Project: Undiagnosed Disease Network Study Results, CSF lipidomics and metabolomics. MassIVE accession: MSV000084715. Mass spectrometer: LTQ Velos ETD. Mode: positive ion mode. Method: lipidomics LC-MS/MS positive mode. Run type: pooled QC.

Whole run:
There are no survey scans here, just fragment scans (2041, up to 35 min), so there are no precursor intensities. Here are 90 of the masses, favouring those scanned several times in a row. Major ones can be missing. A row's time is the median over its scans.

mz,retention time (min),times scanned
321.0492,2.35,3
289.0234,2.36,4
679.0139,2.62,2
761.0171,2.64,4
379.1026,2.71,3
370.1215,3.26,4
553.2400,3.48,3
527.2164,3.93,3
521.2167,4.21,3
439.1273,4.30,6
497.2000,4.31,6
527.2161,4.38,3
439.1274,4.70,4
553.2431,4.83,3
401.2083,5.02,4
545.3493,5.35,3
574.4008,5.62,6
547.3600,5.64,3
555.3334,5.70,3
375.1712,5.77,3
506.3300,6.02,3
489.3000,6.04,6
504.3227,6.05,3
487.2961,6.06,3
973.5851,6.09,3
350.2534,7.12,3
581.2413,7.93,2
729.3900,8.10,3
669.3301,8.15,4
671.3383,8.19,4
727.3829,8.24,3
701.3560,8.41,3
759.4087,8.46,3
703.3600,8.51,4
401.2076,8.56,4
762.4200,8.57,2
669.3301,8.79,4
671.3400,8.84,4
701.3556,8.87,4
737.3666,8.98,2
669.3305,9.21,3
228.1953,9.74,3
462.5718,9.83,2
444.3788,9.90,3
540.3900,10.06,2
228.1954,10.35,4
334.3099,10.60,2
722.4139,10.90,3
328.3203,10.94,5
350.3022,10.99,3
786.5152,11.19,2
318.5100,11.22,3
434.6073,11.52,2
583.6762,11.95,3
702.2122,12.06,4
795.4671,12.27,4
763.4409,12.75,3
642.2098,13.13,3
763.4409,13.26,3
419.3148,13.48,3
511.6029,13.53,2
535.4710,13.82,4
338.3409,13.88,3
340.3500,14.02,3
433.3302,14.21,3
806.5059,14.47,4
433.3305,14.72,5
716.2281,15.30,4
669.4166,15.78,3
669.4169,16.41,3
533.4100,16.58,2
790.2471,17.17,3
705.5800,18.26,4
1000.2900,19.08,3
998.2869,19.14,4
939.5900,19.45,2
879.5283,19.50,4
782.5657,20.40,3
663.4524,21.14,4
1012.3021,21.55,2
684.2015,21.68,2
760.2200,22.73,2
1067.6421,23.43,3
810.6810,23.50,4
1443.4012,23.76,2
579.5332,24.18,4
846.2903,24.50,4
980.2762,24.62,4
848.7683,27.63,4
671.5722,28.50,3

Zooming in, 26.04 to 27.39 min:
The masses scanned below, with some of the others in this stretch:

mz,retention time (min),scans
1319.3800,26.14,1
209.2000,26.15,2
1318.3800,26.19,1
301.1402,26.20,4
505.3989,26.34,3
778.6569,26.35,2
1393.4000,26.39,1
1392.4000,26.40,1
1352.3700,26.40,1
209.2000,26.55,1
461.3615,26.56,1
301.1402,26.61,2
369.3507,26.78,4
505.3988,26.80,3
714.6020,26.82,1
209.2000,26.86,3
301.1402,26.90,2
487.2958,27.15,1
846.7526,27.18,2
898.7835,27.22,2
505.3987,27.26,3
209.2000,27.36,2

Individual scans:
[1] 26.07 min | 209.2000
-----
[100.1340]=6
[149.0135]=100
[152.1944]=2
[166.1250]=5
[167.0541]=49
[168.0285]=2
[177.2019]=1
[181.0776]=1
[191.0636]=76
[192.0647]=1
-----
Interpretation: Tentative composition C13H25N2+. A better scan would help confirm this. Much of the strong signal is not assigned to this ion.

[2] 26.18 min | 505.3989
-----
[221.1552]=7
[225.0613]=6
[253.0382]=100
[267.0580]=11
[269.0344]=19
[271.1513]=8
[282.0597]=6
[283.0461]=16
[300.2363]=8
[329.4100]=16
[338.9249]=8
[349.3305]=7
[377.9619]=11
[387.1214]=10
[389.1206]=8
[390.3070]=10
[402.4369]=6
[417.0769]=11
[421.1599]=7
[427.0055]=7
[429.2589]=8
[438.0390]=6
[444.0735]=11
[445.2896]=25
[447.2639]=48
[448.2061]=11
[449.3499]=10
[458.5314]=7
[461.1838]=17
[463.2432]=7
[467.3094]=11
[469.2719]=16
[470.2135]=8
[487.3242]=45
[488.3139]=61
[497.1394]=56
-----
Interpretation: Likely siloxane background ion. A better scan would help confirm this.

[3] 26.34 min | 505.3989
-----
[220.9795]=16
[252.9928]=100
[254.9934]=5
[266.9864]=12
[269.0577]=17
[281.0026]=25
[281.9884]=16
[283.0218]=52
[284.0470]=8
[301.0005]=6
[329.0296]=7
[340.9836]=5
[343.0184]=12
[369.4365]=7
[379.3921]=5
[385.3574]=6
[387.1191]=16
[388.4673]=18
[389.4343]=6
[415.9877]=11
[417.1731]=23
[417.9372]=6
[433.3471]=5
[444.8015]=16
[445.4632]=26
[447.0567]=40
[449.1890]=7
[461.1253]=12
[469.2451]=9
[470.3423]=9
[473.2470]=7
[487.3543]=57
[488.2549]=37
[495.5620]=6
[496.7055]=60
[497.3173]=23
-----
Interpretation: Tentative composition C30H53N2O4+. A better scan would help confirm this. Much of the strong signal is not assigned to this ion.

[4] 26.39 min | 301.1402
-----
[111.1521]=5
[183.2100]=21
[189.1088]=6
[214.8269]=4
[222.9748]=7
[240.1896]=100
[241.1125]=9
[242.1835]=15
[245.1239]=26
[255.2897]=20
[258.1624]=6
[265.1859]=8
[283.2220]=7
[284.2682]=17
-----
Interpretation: Tentative composition C16H22NaO4+. A better scan would help confirm this.

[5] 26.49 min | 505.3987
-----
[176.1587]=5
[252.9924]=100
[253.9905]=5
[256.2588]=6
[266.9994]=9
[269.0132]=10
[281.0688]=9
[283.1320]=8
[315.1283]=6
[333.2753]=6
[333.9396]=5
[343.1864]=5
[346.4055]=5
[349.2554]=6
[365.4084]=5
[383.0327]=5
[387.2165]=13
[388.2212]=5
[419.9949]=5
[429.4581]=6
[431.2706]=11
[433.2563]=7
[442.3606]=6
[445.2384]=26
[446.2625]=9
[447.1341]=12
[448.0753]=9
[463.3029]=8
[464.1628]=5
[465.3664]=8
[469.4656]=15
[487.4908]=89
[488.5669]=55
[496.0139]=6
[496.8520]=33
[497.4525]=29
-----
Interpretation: Tentative composition C30H53N2O4+. A better scan would help confirm this. Much of the strong signal is not assigned to this ion.

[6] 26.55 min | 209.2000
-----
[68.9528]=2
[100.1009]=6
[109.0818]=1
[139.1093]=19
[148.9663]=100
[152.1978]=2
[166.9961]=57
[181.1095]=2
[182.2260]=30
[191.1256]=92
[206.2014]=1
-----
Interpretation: Tentative composition C13H25N2+. A better scan would help confirm this. Much of the strong signal is not assigned to this ion.

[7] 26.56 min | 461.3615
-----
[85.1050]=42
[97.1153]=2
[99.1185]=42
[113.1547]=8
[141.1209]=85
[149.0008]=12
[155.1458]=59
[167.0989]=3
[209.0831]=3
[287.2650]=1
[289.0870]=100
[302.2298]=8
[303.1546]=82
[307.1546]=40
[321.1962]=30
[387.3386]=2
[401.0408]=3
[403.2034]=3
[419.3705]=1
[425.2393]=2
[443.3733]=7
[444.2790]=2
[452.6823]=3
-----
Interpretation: Tentative composition C29H49O4+. Another ion of the same compound would help confirm this. Much of the strong signal is not assigned to this ion.

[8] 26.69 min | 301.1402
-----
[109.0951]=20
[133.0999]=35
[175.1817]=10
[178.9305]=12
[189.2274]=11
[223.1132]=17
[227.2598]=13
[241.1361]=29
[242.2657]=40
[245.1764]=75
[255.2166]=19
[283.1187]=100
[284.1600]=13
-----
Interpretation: Composition C16H22NaO4+; not identified further. Another ion of the same compound would help confirm this.

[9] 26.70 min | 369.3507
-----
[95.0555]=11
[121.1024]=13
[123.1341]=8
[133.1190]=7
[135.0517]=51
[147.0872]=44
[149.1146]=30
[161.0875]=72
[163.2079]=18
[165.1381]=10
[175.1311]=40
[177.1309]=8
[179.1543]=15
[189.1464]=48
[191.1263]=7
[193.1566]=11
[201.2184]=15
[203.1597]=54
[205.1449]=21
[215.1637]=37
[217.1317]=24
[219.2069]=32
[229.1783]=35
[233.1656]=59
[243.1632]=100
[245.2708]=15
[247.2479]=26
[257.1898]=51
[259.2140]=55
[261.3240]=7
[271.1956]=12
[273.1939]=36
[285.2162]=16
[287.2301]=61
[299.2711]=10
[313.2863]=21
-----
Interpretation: Composition C27H45+; not identified further. A better scan would help confirm this. Much of the strong signal is not assigned to this ion.

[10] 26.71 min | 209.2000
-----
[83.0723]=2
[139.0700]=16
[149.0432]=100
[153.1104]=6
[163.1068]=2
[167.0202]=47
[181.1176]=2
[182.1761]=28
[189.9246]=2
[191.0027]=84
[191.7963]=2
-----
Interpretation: Tentative composition C13H25N2+. A better scan would help confirm this. Much of the strong signal is not assigned to this ion.

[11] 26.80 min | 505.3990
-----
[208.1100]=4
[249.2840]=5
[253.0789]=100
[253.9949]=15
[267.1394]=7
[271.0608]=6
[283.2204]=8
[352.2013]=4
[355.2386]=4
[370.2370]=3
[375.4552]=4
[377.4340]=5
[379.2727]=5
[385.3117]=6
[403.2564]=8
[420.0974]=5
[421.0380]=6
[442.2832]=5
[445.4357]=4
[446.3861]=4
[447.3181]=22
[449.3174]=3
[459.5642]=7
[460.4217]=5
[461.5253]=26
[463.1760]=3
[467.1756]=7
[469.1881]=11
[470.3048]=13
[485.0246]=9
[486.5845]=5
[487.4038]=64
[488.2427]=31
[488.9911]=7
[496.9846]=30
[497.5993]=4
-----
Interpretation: Tentative composition C30H53N2O4+. A better scan would help confirm this. Much of the strong signal is not assigned to this ion.

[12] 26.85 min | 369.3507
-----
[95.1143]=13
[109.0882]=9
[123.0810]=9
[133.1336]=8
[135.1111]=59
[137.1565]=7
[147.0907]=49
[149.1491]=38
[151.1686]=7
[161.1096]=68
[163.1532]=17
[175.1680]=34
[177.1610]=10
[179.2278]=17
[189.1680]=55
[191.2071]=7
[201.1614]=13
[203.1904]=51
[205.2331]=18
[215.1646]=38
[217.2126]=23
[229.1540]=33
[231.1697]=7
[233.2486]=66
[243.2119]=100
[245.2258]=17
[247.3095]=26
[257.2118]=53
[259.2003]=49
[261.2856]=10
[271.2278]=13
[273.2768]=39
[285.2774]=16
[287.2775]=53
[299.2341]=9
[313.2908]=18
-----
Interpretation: Tentative composition C27H45+. Much of the strong signal is not assigned to this ion.

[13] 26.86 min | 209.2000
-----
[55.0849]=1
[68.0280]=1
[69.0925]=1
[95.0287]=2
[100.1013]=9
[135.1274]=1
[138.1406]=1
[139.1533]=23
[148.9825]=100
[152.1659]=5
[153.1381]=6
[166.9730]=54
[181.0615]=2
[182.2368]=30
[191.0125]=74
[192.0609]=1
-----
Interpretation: Tentative composition C13H25N2+. A better scan would help confirm this. Much of the strong signal is not assigned to this ion.

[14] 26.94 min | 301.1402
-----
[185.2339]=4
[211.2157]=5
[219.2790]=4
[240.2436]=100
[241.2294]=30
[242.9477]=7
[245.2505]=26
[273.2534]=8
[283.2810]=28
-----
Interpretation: Tentative composition C16H22NaO4+. Another ion of the same compound would help confirm this.

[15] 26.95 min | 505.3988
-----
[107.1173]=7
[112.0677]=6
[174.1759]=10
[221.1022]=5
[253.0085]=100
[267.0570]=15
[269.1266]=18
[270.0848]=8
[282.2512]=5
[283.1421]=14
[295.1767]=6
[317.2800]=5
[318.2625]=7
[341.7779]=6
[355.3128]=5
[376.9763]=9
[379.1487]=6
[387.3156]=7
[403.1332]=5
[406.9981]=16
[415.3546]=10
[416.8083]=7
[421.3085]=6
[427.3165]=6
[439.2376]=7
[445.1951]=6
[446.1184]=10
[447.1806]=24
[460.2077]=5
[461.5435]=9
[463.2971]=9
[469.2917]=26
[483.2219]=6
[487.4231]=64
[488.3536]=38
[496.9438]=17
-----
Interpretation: Tentative composition C30H53N2O4+. A better scan would help confirm this. Much of the strong signal is not assigned to this ion.

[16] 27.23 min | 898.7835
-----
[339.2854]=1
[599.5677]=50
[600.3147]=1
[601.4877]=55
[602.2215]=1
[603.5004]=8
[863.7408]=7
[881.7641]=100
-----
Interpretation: Tentative composition C57H104NO6+.

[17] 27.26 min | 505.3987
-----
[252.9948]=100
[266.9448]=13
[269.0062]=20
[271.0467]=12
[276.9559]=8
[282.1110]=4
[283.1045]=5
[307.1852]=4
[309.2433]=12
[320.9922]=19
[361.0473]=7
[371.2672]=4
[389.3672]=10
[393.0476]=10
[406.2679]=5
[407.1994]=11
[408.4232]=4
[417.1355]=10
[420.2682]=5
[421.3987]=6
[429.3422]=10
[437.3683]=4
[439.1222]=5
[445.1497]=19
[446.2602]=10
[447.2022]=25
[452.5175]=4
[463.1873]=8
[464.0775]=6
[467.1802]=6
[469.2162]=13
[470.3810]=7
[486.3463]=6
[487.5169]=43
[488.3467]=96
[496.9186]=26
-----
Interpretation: Tentative composition C30H53N2O4+. A better scan would help confirm this.

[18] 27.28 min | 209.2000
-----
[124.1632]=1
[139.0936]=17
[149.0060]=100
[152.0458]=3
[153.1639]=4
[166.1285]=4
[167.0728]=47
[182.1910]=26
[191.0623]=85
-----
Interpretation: Tentative composition C13H25N2+. A better scan would help confirm this. Much of the strong signal is not assigned to this ion.

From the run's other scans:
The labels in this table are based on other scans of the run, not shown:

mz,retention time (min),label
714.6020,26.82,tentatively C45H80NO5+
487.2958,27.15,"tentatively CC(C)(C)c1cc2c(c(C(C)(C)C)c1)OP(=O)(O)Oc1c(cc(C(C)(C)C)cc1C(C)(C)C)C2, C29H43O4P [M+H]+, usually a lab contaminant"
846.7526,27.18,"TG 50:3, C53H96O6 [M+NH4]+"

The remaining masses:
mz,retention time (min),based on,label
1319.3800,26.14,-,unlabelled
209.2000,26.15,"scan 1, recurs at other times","tentatively C13H25N2+ (the spectrum may be mixed) (perhaps background, or a peak's tail)"
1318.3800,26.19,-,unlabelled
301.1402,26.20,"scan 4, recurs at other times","tentatively C16H22NaO4+ (perhaps background, or a peak's tail)"
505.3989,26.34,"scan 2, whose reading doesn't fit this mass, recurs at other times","unlabelled (perhaps background, or a peak's tail)"
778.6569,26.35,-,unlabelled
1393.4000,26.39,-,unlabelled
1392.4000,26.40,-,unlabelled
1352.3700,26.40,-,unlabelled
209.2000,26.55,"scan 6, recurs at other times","tentatively C13H25N2+ (the spectrum may be mixed) (perhaps background, or a peak's tail)"
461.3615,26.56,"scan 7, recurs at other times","tentatively C29H49O4+ (the spectrum may be mixed) (perhaps background, or a peak's tail)"
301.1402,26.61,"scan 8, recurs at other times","probably C16H22NaO4+ (perhaps background, or a peak's tail)"
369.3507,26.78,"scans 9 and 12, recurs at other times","probably C27H45+ (the spectrum may be mixed) (perhaps background, or a peak's tail)"
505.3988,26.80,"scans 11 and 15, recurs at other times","tentatively C30H53N2O4+ (the spectrum may be mixed) (perhaps background, or a peak's tail)"
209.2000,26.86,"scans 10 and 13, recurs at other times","tentatively C13H25N2+ (the spectrum may be mixed) (perhaps background, or a peak's tail)"
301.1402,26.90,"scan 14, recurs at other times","tentatively C16H22NaO4+ (perhaps background, or a peak's tail)"
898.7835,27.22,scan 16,tentatively C57H104NO6+
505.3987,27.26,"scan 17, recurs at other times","tentatively C30H53N2O4+ (perhaps background, or a peak's tail)"
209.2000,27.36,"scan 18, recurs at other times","tentatively C13H25N2+ (the spectrum may be mixed) (perhaps background, or a peak's tail)"